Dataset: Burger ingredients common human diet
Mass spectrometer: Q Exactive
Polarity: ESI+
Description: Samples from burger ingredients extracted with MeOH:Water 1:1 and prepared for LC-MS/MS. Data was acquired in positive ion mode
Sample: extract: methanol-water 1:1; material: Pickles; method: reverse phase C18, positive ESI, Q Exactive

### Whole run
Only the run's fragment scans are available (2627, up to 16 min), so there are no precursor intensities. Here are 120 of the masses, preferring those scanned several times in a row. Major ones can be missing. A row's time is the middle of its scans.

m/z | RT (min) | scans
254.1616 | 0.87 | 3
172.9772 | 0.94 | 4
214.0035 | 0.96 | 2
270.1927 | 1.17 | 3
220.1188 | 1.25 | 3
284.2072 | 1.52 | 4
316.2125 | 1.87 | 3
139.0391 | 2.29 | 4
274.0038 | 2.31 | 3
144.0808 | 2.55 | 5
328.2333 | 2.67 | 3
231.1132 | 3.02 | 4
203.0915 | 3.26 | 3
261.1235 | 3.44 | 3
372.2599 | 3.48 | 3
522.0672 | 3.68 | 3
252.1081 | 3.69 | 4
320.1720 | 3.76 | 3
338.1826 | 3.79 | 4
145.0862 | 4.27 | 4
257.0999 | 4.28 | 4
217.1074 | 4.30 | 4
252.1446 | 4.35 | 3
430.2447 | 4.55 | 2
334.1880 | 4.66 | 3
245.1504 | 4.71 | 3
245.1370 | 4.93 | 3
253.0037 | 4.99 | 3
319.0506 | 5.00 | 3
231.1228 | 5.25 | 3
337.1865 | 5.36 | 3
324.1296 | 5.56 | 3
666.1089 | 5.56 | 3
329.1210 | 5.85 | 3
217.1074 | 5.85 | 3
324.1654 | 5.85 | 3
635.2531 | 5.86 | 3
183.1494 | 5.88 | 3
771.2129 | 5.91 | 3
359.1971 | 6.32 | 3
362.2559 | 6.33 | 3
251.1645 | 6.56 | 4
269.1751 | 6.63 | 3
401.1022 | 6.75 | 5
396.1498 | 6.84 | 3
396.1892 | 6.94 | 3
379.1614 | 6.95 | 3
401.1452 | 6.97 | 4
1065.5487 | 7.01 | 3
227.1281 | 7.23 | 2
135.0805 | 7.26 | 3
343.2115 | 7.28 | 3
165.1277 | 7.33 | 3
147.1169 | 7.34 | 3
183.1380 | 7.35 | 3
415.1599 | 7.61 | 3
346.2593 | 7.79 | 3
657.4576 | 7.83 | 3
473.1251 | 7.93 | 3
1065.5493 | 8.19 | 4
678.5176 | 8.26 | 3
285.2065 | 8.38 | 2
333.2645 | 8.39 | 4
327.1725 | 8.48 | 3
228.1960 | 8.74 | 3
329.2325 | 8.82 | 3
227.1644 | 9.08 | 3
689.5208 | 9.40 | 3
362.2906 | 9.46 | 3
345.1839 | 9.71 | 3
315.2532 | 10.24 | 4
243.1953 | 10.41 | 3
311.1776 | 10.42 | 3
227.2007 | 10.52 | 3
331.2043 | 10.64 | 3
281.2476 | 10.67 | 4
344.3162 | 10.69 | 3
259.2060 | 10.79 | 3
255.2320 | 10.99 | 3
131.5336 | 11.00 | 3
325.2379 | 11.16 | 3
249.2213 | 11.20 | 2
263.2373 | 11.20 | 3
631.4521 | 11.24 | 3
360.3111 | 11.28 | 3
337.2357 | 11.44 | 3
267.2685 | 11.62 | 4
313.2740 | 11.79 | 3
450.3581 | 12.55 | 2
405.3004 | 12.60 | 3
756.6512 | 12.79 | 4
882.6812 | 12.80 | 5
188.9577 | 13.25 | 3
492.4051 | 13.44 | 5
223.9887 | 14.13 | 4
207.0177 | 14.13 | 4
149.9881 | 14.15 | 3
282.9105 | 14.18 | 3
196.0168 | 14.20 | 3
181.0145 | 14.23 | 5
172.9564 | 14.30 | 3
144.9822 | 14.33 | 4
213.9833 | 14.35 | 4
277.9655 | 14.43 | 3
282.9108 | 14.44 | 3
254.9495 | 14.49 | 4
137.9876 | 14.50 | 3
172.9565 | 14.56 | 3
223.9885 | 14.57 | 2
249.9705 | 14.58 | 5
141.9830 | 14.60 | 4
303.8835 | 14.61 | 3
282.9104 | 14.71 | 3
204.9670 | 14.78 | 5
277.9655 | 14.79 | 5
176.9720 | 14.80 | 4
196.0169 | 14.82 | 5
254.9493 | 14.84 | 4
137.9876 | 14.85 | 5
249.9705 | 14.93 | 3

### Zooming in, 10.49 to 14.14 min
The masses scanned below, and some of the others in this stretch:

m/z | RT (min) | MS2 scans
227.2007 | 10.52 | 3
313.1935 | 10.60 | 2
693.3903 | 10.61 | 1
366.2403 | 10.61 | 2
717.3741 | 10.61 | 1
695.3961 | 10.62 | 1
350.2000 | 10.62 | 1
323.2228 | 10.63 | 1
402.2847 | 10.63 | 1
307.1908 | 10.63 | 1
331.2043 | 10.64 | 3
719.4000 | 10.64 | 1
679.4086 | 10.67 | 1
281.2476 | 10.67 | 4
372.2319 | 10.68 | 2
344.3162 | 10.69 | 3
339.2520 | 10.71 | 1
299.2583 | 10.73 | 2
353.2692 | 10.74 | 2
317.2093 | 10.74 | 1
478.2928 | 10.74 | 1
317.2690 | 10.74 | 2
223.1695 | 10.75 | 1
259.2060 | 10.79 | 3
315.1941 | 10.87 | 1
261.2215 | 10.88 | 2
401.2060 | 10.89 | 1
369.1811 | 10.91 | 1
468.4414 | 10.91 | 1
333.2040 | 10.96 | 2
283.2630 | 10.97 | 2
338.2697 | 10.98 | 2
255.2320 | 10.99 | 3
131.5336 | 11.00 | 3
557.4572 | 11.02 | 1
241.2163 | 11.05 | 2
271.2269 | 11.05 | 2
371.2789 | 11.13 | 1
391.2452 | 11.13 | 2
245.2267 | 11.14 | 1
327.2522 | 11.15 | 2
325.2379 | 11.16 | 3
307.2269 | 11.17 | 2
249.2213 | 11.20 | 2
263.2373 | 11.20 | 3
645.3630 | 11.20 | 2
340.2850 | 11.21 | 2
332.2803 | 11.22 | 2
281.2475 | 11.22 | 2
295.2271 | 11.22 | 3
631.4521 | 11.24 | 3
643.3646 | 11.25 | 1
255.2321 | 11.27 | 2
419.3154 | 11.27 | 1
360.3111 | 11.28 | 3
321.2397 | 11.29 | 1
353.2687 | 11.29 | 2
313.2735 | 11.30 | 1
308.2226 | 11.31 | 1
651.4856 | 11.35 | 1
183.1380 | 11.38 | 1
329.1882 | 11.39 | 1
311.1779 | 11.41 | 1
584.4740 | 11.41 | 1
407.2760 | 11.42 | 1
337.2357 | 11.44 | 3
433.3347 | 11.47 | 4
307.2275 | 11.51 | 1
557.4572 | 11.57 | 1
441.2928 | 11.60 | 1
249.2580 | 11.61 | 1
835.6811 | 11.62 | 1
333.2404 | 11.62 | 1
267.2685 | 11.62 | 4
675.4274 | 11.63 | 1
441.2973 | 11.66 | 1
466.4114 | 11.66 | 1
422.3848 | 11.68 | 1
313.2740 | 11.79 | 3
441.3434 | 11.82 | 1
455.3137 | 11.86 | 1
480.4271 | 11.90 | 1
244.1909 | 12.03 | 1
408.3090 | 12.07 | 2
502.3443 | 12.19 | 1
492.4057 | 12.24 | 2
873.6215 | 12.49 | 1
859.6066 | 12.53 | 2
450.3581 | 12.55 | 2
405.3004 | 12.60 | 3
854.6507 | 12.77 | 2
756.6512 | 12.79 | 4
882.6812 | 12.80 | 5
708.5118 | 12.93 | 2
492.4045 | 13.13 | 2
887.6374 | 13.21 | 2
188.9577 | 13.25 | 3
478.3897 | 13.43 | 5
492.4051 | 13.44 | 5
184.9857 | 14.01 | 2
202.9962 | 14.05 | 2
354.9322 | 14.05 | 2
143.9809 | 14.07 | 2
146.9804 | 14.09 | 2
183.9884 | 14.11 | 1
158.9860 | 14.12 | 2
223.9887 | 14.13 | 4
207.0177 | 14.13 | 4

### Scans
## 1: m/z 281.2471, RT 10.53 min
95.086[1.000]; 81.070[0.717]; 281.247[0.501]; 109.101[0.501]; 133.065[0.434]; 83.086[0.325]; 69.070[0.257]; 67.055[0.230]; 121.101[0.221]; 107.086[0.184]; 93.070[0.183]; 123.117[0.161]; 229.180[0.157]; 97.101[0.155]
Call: Composition C18H33O2+; not identified further. Confidence 1.00.
Peak formulas, by exact mass: 67.055 C5H7+; 69.070 C5H9+; 81.070 C6H9+; 83.086 C6H11+; 93.070 C7H9+; 95.086 C7H11+; 97.101 C7H13+; 107.086 C8H11+; 109.101 C8H13+; 123.117 C9H15+; 281.247 precursor

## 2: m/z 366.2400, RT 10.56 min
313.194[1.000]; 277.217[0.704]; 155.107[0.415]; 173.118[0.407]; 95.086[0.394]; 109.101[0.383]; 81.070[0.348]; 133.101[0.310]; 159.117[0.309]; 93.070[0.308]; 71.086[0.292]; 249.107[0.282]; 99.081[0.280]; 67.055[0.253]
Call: Best ion formula, uncertain: C18H37ClNO4+. Confidence 0.74.
Peak formulas, by exact mass: 67.055 C5H7+; 71.086 C5H11+; 81.070 C6H9+; 93.070 C7H9+; 95.086 C7H11+; 99.081 C6H11O+; 109.101 C8H13+; 155.107 C9H15O2+; 159.117 C12H15+; 173.118 C9H17O3+; 313.194 C18H30ClO2+ (loss of 2 H2O + NH3)

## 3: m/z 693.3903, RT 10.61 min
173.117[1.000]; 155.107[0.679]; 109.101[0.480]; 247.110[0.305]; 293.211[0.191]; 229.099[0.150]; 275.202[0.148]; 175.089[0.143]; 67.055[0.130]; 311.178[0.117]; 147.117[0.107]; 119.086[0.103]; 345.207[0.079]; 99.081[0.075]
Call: Fragments with one fitting formula: 173.117 C9H17O3+, 155.107 C9H15O2+, 147.117 C11H15+, 119.086 C9H11+, 109.101 C8H13+, 99.081 C6H11O+, 67.055 C5H7+.

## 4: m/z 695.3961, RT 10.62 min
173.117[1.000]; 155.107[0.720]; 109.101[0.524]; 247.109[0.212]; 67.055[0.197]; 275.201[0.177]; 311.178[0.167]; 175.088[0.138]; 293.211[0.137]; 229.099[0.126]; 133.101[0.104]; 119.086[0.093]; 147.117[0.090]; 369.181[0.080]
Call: Fragments with one fitting formula: 173.117 C9H17O3+, 155.107 C9H15O2+, 147.117 C11H15+, 119.086 C9H11+, 109.101 C8H13+, 67.055 C5H7+.

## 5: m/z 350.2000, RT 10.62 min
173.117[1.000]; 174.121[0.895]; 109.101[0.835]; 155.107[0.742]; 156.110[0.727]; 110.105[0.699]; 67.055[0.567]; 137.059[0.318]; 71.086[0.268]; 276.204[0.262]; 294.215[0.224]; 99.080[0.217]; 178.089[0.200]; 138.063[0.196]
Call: Fragments with one fitting formula: 173.117 C9H17O3+, 155.107 C9H15O2+, 109.101 C8H13+, 99.080 C6H11O+, 71.086 C5H11+, 67.055 C5H7+.

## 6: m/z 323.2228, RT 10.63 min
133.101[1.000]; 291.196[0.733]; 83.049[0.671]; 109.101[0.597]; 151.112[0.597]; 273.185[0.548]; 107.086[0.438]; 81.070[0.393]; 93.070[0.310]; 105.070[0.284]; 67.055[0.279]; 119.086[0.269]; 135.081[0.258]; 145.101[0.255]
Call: Tentatively the lipid FA 18:4;O2 methyl ester (C19H30O4, [M+H]+). Confidence 0.51.
Peak formulas, by exact mass: 67.055 C5H7+; 81.070 C6H9+; 83.049 C5H7O+; 93.070 C7H9+; 105.070 C8H9+; 107.086 C8H11+; 109.101 C8H13+; 119.086 C9H11+; 135.081 C9H11O+; 145.101 C11H13+; 151.112 C10H15O+; 273.185 C18H25O2+; 291.196 C18H27O3+ (loss of CH4O)

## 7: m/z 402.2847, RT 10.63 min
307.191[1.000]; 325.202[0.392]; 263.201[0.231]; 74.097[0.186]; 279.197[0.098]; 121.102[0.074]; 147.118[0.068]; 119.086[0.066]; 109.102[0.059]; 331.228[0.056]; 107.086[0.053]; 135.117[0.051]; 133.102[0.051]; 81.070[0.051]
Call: Tentative formulas, best first: C21H40NO6+ 0.36. Fragments with one fitting formula: 147.118 C11H15+, 119.086 C9H11+, 109.102 C8H13+, 107.086 C8H11+, 81.070 C6H9+, 74.097 C4H12N+.

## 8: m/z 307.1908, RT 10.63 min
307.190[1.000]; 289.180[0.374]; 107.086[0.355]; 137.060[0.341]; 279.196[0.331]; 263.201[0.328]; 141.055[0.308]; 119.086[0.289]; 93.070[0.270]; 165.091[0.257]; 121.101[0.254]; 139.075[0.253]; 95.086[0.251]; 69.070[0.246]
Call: Composition C18H27O4+; not identified further. Confidence 0.98.
Peak formulas, by exact mass: 69.070 C5H9+; 93.070 C7H9+; 95.086 C7H11+; 107.086 C8H11+; 119.086 C9H11+; 137.060 C8H9O2+; 139.075 C8H11O2+; 141.055 C7H9O3+; 165.091 C10H13O2+; 263.201 C17H27O2+ (loss of CO2); 279.196 C17H27O3+ (loss of CO); 289.180 C18H25O3+ (loss of H2O); 307.190 precursor

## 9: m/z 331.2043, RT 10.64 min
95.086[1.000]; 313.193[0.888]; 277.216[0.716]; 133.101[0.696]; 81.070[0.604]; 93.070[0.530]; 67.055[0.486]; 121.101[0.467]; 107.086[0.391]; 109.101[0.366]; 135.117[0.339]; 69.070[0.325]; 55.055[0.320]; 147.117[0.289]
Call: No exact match. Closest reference: FA 18:1;O2 ([M+H-H2O]+ 297.2424), shifted by +33.9610 (+Cl -H). 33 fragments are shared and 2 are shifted. Ion formula C18H32ClO3+. The formula is firmer than the structure.
Peak formulas, by exact mass: 55.055 C4H7+; 67.055 C5H7+; 69.070 C5H9+; 81.070 C6H9+; 93.070 C7H9+; 95.086 C7H11+; 107.086 C8H11+; 109.101 C8H13+; 147.117 C11H15+; 313.193 C18H30ClO2+ (loss of H2O)

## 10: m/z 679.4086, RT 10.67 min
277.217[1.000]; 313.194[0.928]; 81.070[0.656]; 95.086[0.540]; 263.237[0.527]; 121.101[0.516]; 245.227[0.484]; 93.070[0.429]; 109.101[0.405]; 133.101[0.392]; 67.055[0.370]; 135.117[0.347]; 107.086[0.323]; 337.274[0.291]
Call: Tentative formulas, best first: C36H60N2O8P+ 0.09. Fragments with one fitting formula: 109.101 C8H13+, 107.086 C8H11+, 95.086 C7H11+, 93.070 C7H9+, 81.070 C6H9+, 67.055 C5H7+.

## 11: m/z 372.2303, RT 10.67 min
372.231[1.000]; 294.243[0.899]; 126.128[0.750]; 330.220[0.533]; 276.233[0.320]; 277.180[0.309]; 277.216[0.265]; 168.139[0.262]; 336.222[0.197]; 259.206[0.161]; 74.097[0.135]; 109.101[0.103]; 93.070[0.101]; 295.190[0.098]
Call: Tentative formulas, best first: C19H35NO4P+ 0.15. Mass differences fit C2H2O to 330.220. Fragments with one fitting formula: 168.139 C10H18NO+, 126.128 C8H16N+, 109.101 C8H13+, 93.070 C7H9+, 74.097 C4H12N+.

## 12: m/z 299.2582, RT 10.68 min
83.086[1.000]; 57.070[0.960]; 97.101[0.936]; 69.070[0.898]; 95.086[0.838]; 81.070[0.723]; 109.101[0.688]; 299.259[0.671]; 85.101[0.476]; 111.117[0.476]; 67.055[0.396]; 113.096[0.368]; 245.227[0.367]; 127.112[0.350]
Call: Composition C18H35O3+; not identified further. Confidence 1.00.
Peak formulas, by exact mass: 57.070 C4H9+; 67.055 C5H7+; 69.070 C5H9+; 81.070 C6H9+; 83.086 C6H11+; 85.101 C6H13+; 95.086 C7H11+; 97.101 C7H13+; 109.101 C8H13+; 111.117 C8H15+; 113.096 C7H13O+; 127.112 C8H15O+; 245.227 C18H29+ (loss of 3 H2O); 299.259 precursor

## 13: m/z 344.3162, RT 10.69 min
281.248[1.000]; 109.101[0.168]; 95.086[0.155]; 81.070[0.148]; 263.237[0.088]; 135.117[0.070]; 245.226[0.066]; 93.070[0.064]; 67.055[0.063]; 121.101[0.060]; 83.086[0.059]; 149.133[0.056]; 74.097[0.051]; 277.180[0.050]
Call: Ion C20H42NO3+, likely [M+NH4]+ of C20H38O3; structure open. Confidence 0.94.
Peak formulas, by exact mass: 67.055 C5H7+; 81.070 C6H9+; 83.086 C6H11+; 93.070 C7H9+; 95.086 C7H11+; 109.101 C8H13+; 149.133 C11H17+; 245.226 C18H29+; 263.237 C18H31O+; 281.248 C18H33O2+

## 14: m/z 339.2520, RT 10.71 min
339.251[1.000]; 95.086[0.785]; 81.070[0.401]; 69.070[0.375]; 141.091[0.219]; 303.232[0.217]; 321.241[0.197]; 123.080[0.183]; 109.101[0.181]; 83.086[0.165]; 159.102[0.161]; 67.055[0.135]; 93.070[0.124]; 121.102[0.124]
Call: C20H34O4, [M+H]+: FA 20:3;O2 or an isomer (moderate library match).
Peak formulas, by exact mass: 67.055 C5H7+; 69.070 C5H9+; 81.070 C6H9+; 83.086 C6H11+; 93.070 C7H9+; 95.086 C7H11+; 109.101 C8H13+; 123.080 C8H11O+; 303.232 C20H31O2+ (loss of 2 H2O); 339.251 precursor

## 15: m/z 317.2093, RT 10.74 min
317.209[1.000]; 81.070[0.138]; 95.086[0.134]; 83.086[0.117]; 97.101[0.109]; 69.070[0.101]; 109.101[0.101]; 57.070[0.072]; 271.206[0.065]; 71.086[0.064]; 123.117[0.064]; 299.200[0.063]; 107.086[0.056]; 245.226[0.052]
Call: Composition C18H30NaO3+; not identified further. Another ion of the same compound would help confirm this. Confidence 0.98.
Peak formulas, by exact mass: 57.070 C4H9+; 69.070 C5H9+; 71.086 C5H11+; 81.070 C6H9+; 83.086 C6H11+; 95.086 C7H11+; 97.101 C7H13+; 107.086 C8H11+; 109.101 C8H13+; 123.117 C9H15+; 317.209 precursor

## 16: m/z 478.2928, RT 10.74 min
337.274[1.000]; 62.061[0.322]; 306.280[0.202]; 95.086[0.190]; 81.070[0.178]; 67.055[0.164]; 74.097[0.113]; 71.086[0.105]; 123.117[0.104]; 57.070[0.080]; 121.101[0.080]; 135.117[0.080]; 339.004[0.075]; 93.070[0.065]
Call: Level 3: LPE 18:2 | C23H44NO7P | [M+H]+.
Peak formulas, by exact mass: 57.070 C4H9+; 62.061 C2H8NO+; 67.055 C5H7+; 71.086 C5H11+; 74.097 C4H12N+; 81.070 C6H9+; 93.070 C7H9+; 95.086 C7H11+; 123.117 C9H15+; 306.280 C20H36NO+; 337.274 C21H37O3+

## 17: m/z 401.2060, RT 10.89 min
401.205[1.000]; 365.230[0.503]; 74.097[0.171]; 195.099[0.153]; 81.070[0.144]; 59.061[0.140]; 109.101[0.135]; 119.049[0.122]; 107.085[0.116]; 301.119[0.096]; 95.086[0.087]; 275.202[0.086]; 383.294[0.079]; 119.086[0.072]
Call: Mass differences fit HCl to 365.230. Fragments with one fitting formula: 119.086 C9H11+, 109.101 C8H13+, 107.085 C8H11+, 95.086 C7H11+, 81.070 C6H9+, 74.097 C4H12N+, 59.061 C2H7N2+.

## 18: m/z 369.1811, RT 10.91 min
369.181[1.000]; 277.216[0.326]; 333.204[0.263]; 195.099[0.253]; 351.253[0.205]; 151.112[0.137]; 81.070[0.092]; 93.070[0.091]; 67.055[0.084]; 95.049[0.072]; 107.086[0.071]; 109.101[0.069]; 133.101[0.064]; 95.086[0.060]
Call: Mass differences fit HCl to 333.204. Fragments with one fitting formula: 151.112 C10H15O+, 109.101 C8H13+, 107.086 C8H11+, 95.086 C7H11+, 95.049 C6H7O+, 93.070 C7H9+, 81.070 C6H9+, 67.055 C5H7+.

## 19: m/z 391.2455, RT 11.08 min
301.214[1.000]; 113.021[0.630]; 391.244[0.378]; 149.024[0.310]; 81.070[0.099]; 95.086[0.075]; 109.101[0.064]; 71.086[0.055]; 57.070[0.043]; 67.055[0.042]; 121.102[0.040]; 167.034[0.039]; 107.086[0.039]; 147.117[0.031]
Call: Tentative formulas, best first: C21H36NaO5+ 0.12. Fragments with one fitting formula: 109.101 C8H13+, 95.086 C7H11+, 81.070 C6H9+, 71.086 C5H11+.

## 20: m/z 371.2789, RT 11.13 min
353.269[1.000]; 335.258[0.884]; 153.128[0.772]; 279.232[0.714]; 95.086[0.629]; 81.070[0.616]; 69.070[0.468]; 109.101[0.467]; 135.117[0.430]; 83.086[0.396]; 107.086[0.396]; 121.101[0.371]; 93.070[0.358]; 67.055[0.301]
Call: Tentatively the lipid MG 18:2;O (C21H38O5, [M+H]+). Confidence 0.63.
Peak formulas, by exact mass: 67.055 C5H7+; 69.070 C5H9+; 81.070 C6H9+; 83.086 C6H11+; 93.070 C7H9+; 95.086 C7H11+; 107.086 C8H11+; 109.101 C8H13+; 153.128 C10H17O+; 279.232 C18H31O2+ (loss of C3H8O3); 335.258 C21H35O3+ (loss of 2 H2O); 353.269 C21H37O4+ (loss of H2O)

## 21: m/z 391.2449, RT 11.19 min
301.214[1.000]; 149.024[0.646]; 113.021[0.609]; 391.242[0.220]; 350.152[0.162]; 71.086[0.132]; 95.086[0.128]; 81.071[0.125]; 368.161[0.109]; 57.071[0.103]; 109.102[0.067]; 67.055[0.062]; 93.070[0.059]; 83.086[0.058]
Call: Fragments with one fitting formula: 109.102 C8H13+, 95.086 C7H11+, 93.070 C7H9+, 83.086 C6H11+, 81.071 C6H9+, 71.086 C5H11+, 67.055 C5H7+, 57.071 C4H9+.

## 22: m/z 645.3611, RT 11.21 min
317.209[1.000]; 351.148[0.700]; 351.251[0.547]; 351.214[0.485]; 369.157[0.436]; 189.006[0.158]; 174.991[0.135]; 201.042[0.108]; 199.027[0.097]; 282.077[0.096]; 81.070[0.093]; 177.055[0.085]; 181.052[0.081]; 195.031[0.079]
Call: Fragments with one fitting formula: 81.070 C6H9+.

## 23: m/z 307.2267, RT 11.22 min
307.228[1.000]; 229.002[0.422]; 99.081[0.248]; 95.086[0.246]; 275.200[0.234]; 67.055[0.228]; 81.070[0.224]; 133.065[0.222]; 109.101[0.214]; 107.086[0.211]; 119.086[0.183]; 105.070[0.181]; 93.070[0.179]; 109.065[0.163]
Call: Composition C19H31O3+; not identified further. Confidence 1.00.
Peak formulas, by exact mass: 67.055 C5H7+; 81.070 C6H9+; 93.070 C7H9+; 95.086 C7H11+; 99.081 C6H11O+; 105.070 C8H9+; 107.086 C8H11+; 109.065 C7H9O+; 109.101 C8H13+; 119.086 C9H11+; 133.065 C9H9O+; 275.200 C18H27O2+ (loss of CH4O); 307.228 precursor

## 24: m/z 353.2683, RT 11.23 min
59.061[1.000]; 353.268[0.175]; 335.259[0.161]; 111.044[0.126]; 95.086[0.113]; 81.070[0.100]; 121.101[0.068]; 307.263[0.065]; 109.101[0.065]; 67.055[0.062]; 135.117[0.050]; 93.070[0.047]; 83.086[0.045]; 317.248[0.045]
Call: Composition C21H37O4+; not identified further. Some main peaks are unassigned, so the spectrum may be mixed.

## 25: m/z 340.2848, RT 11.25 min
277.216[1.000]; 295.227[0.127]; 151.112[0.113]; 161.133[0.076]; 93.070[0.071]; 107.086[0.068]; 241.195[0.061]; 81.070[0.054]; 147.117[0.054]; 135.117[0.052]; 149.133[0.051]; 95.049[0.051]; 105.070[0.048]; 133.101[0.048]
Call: Composition C20H38NO3+; not identified further. Confidence 1.00.
Peak formulas, by exact mass: 81.070 C6H9+; 93.070 C7H9+; 95.049 C6H7O+; 105.070 C8H9+; 107.086 C8H11+; 147.117 C11H15+; 149.133 C11H17+; 151.112 C10H15O+; 161.133 C12H17+; 241.195 C18H25+; 277.216 C18H29O2+; 295.227 C18H31O3+ (loss of C2H7N)

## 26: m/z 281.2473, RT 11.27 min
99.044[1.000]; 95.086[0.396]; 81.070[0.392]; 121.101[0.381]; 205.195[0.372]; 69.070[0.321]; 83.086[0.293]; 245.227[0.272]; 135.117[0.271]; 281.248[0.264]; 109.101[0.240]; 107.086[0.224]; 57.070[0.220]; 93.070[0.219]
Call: Composition C18H33O2+; not identified further. Confidence 1.00.
Peak formulas, by exact mass: 57.070 C4H9+; 69.070 C5H9+; 81.070 C6H9+; 83.086 C6H11+; 93.070 C7H9+; 95.086 C7H11+; 99.044 C5H7O2+; 107.086 C8H11+; 109.101 C8H13+; 205.195 C15H25+ (loss of C3H8O2); 245.227 C18H29+ (loss of 2 H2O); 281.248 precursor
Structure candidates for C18H32O2 [M+H]+, most likely first: octadec-9-ene-2,5-dione, CCCCCCCCC=CCCCC(=O)CCC(C)=O, p=6%; other, p=94%

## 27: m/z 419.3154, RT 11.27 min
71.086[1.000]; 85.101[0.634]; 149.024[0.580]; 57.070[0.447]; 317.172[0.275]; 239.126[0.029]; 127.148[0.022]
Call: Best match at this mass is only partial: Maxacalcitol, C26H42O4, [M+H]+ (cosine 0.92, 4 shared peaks). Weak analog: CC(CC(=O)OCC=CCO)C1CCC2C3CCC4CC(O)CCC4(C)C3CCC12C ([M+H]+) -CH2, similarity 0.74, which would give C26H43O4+. Tentative formulas, best first: C26H43O4+ 0.88. Assuming C26H43O4+: assigned ions: 149.024 C8H5O3+, 85.101 C6H13+, 71.086 C5H11+, 57.070 C4H9+.

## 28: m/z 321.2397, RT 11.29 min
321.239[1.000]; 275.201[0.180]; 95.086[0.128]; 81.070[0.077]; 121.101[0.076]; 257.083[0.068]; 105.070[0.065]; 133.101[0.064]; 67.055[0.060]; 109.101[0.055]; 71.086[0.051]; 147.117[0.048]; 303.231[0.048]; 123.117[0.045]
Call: Best ion formula, uncertain: C18H34NaO3+. Another ion of the same compound would help confirm this. Confidence 0.76.
Peak formulas, by exact mass: 67.055 C5H7+; 71.086 C5H11+; 81.070 C6H9+; 95.086 C7H11+; 105.070 C8H9+; 109.101 C8H13+; 123.117 C9H15+; 147.117 C11H15+; 303.231 C18H32NaO2+ (loss of H2O); 321.239 precursor

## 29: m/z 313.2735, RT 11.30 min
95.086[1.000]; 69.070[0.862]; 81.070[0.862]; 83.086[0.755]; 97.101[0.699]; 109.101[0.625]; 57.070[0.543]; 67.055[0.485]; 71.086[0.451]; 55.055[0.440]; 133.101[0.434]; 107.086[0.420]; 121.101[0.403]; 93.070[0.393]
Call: Composition C19H37O3+; not identified further. Confidence 1.00.
Peak formulas, by exact mass: 55.055 C4H7+; 57.070 C4H9+; 67.055 C5H7+; 69.070 C5H9+; 71.086 C5H11+; 81.070 C6H9+; 83.086 C6H11+; 93.070 C7H9+; 95.086 C7H11+; 97.101 C7H13+; 107.086 C8H11+; 109.101 C8H13+

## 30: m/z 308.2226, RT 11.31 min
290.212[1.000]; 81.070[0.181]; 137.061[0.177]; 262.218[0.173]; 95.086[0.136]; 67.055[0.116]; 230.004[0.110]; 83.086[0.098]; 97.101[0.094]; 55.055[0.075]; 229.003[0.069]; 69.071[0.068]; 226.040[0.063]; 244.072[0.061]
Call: Composition C18H30NO3+; not identified further. Confidence 0.98.
Peak formulas, by exact mass: 55.055 C4H7+; 67.055 C5H7+; 69.071 C5H9+; 81.070 C6H9+; 83.086 C6H11+; 95.086 C7H11+; 97.101 C7H13+; 137.061 C8H9O2+; 290.212 C18H28NO2+ (loss of H2O)

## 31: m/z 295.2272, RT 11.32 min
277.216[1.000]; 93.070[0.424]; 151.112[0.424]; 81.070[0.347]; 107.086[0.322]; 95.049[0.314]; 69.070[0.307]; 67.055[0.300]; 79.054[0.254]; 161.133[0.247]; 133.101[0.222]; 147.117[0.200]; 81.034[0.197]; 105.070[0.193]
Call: Ion C18H31O3+, likely [M+H]+ of C18H30O3; structure open. Confidence 0.99.
Peak formulas, by exact mass: 67.055 C5H7+; 69.070 C5H9+; 79.054 C6H7+; 81.034 C5H5O+; 81.070 C6H9+; 93.070 C7H9+; 95.049 C6H7O+; 105.070 C8H9+; 107.086 C8H11+; 147.117 C11H15+; 151.112 C10H15O+; 161.133 C12H17+; 277.216 C18H29O2+ (loss of H2O)

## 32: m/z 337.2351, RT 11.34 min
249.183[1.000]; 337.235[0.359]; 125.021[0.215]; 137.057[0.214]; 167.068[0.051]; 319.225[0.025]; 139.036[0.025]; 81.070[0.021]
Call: Best ion formula, uncertain: C18H34NaO4+. Another ion of the same compound would help confirm this. Confidence 0.63.
Peak formulas, by exact mass: 125.021 C4H6NaO3+; 137.057 C6H10NaO2+; 167.068 C7H12NaO3+; 249.183 C14H26NaO2+ (loss of C4H8O2); 337.235 precursor

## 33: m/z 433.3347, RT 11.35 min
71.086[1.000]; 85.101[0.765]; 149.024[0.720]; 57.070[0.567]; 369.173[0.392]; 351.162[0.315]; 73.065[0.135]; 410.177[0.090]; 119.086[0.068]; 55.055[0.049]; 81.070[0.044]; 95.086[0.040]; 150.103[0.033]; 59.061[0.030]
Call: Tentative formulas, best first: C24H49O4S+ 0.38. Fragments with one fitting formula: 119.086 C9H11+, 85.101 C6H13+, 73.065 C4H9O+, 71.086 C5H11+, 57.070 C4H9+.

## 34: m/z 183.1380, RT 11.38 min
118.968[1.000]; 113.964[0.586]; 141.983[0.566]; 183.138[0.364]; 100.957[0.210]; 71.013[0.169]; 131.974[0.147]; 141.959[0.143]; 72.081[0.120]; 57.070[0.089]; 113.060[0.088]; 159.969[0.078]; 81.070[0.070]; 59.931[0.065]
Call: Composition C11H19O2+; not identified further. Some main peaks are unassigned, so the spectrum may be mixed.

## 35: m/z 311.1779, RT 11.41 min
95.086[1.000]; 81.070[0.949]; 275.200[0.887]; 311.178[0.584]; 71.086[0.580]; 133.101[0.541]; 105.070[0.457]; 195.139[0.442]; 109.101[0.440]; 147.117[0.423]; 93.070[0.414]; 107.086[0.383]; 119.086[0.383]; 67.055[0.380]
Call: Tentative formulas, best first: C18H28ClO2+ 0.09. Mass differences fit HCl to 275.200. Fragments with one fitting formula: 147.117 C11H15+, 119.086 C9H11+, 109.101 C8H13+, 107.086 C8H11+, 105.070 C8H9+, 95.086 C7H11+, 93.070 C7H9+, 81.070 C6H9+, 71.086 C5H11+, 67.055 C5H7+.

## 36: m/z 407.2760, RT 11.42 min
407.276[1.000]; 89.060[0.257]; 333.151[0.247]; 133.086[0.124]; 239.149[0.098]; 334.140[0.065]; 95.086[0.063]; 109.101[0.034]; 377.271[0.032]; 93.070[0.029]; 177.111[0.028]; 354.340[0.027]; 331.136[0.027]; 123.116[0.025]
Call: Fragments with one fitting formula: 123.116 C9H15+, 109.101 C8H13+, 95.086 C7H11+, 93.070 C7H9+, 89.060 C4H9O2+. Possible markers: 89.060 (polyethylene glycol unit).

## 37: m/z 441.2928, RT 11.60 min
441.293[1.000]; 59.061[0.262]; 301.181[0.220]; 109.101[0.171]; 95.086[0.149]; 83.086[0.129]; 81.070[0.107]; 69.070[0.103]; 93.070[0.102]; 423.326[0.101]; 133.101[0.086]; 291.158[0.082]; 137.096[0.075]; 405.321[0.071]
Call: Fragments with one fitting formula: 137.096 C9H13O+, 109.101 C8H13+, 95.086 C7H11+, 93.070 C7H9+, 83.086 C6H11+, 81.070 C6H9+, 69.070 C5H9+, 59.061 C2H7N2+.

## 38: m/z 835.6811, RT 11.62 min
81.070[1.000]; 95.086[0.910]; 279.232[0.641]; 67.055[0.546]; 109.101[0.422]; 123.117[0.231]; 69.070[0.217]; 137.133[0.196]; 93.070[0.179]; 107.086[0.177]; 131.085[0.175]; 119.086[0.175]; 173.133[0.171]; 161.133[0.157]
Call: Fragments with one fitting formula: 173.133 C13H17+, 161.133 C12H17+, 137.133 C10H17+, 131.085 C10H11+, 123.117 C9H15+, 119.086 C9H11+, 109.101 C8H13+, 107.086 C8H11+, 95.086 C7H11+, 93.070 C7H9+, 81.070 C6H9+, 69.070 C5H9+, 67.055 C5H7+.

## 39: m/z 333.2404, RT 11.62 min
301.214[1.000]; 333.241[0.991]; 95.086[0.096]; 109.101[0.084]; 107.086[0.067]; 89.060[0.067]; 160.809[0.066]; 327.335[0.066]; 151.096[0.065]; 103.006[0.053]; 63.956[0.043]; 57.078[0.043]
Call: Best ion formula, uncertain: C19H34NaO3+. Confidence 0.57.
Peak formulas, by exact mass: 95.086 C7H11+; 107.086 C8H11+; 109.101 C8H13+; 301.214 C18H30NaO2+ (loss of CH4O); 333.241 precursor
Structure candidates for C19H34O3 [M+Na]+, most likely first: CC=CCC(C)C(OC)C(C)CCC1OC(=O)CCC1CC (in silico), p=6%; COC(C)(C)C(O)CCC(C)=CCCC(C)=CCCC(C)=O, p=5%; other, p=89%

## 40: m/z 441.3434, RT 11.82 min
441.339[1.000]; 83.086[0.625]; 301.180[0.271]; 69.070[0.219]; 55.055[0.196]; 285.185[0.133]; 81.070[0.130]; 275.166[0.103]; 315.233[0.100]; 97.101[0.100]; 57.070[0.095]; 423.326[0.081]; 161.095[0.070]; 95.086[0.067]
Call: Fragments with one fitting formula: 97.101 C7H13+, 95.086 C7H11+, 83.086 C6H11+, 81.070 C6H9+, 69.070 C5H9+, 57.070 C4H9+, 55.055 C4H7+.

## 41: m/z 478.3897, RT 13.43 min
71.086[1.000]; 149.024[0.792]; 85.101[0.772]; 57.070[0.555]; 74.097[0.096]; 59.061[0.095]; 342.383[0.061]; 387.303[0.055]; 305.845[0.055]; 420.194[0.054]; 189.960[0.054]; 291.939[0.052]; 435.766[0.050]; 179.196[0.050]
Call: Ion C29H52NO4+, likely [M+NH4]+ of C29H48O4; structure open. Confidence 0.90. Likely class: Benzene and substituted derivatives.
Peak formulas, by exact mass: 57.070 C4H9+; 71.086 C5H11+; 85.101 C6H13+; 149.024 C8H5O3+
Structure candidates for C29H48O4 [M+NH4]+, most likely first: 1-O-decyl 2-O-undecyl benzene-1,2-dicarboxylate, CCCCCCCCCCCOC(=O)c1ccccc1C(=O)OCCCCCCCCCC, p=16%; CC(C)CCCCCCCCOC(=O)c1ccccc1C(=O)OCCCCCCCC(C)C, p=4%; other, p=80%

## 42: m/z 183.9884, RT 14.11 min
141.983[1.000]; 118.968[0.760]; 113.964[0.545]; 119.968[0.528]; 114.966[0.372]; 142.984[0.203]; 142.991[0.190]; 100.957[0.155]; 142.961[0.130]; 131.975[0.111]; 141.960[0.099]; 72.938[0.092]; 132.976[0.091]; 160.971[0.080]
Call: Likely inorganic or metal-containing ion. Confidence 0.80.

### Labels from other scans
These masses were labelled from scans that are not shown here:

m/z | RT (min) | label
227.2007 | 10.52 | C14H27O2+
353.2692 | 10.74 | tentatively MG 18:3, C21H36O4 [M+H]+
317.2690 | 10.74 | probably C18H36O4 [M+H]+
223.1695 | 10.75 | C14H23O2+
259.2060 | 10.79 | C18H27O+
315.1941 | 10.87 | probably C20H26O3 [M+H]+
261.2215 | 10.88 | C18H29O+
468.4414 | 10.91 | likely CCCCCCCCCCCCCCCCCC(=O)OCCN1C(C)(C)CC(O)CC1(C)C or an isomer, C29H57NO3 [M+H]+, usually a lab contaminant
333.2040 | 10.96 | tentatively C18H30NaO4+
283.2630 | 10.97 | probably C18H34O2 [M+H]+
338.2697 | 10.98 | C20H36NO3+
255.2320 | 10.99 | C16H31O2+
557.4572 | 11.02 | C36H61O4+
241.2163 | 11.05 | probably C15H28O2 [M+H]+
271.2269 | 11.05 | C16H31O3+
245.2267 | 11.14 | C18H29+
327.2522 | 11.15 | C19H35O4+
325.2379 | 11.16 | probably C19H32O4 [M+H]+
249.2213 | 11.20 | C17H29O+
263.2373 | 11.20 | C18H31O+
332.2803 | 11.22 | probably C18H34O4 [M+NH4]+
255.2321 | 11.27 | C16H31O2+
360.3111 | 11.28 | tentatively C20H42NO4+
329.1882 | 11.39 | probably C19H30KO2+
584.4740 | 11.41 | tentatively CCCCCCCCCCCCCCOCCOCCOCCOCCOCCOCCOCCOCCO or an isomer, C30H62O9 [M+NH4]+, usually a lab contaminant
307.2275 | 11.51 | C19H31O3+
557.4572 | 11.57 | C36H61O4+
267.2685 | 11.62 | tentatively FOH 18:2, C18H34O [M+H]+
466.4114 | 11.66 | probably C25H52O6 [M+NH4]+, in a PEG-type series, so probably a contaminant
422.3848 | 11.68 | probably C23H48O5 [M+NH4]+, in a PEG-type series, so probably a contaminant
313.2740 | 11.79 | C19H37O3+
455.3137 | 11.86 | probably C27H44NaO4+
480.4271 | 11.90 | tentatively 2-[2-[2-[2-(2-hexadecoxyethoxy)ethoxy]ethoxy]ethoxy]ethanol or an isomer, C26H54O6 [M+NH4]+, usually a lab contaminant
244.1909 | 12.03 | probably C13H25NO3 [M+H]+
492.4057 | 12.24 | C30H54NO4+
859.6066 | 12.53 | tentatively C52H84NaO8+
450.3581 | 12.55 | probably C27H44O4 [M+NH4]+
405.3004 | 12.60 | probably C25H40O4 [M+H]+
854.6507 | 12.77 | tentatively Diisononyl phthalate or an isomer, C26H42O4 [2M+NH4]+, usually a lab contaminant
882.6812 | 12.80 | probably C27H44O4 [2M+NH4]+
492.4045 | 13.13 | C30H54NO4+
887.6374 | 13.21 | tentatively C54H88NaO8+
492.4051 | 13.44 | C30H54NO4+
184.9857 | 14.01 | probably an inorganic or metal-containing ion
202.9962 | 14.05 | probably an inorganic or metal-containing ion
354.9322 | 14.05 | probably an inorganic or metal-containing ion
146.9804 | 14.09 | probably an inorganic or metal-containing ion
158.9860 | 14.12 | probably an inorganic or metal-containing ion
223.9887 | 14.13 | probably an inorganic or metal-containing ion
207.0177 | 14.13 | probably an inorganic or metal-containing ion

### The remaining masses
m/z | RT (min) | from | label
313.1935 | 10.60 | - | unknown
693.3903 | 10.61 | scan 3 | unknown
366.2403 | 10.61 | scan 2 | tentatively C18H37ClNO4+
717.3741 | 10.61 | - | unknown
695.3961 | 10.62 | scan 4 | unknown
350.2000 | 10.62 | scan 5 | unknown
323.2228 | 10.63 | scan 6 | tentatively FA 18:4;O2 methyl ester, C19H30O4 [M+H]+
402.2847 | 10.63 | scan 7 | unknown
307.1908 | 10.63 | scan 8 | C18H27O4+
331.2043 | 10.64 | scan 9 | C18H32ClO3+
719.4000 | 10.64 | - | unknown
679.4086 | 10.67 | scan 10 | unknown
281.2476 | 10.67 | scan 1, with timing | probably [M+H-2H2O]+ of the molecule that gives 317.2690 (C18H36O4)
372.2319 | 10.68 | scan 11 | unknown
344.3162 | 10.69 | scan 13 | probably C20H38O3 [M+NH4]+
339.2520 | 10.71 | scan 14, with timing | tentatively FA 20:3;O2 or an isomer, C20H34O4 [M+H]+, though it may just be [M+Na]+ of the molecule that gives 317.2690 (C18H36O4)
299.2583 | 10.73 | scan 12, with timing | probably [M+H-H2O]+ of the molecule that gives 317.2690 (C18H36O4)
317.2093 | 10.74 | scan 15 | probably C18H30NaO3+
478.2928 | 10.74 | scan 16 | LPE 18:2, C23H44NO7P [M+H]+
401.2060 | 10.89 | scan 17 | unknown
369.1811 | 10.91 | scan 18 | unknown
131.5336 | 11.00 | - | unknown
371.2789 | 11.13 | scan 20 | tentatively MG 18:2;O, C21H38O5 [M+H]+
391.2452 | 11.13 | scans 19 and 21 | unknown
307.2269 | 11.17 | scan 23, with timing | probably [M+H-H2O]+ of the molecule that gives 325.2379 (C19H32O4)
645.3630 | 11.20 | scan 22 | unknown
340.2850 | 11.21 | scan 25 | C20H38NO3+
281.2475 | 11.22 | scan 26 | C18H33O2+
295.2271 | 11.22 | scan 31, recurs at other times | probably C18H30O3 [M+H]+ (perhaps background, or a peak's tail)
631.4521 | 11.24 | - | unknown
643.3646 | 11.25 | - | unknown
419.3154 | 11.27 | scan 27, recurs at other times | unknown (perhaps background, or a peak's tail)
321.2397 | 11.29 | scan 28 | tentatively C18H34NaO3+
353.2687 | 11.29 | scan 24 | probably C21H37O4+ (the spectrum may be mixed)
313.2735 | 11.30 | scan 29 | C19H37O3+
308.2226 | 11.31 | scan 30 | C18H30NO3+
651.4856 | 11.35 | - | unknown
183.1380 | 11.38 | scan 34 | probably C11H19O2+ (the spectrum may be mixed)
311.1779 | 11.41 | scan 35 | unknown
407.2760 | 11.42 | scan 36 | unknown
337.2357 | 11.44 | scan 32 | tentatively C18H34NaO4+
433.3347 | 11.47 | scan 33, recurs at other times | unknown (perhaps background, or a peak's tail)
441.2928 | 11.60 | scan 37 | unknown
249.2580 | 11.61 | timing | probably [M+H-H2O]+ of the molecule that gives 267.2685 (tentatively FOH 18:2)
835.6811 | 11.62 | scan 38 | unknown
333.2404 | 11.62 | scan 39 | tentatively C19H34NaO3+
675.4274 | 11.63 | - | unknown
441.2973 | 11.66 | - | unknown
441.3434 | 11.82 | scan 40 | unknown
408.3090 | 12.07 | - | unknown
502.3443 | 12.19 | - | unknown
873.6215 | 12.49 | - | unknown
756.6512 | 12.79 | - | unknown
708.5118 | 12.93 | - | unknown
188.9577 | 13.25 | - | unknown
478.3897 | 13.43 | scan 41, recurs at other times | probably C29H48O4 [M+NH4]+ (perhaps background, or a peak's tail)
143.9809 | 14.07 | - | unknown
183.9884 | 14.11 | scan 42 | probably an inorganic or metal-containing ion

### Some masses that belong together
- At 10.74 min, 3 masses probably come from one molecule, C18H36O4: 317.2690 [M+H]+, 299.2583 [M+H-H2O]+ and 281.2476 [M+H-2H2O]+.
- At 11.16 min, 2 masses probably come from one molecule, C19H32O4: 325.2379 [M+H]+ and 307.2269 [M+H-H2O]+.
- At 11.62 min, 2 masses probably come from one molecule, tentatively FOH 18:2 (C18H34O): 267.2685 [M+H]+ and 249.2580 [M+H-H2O]+.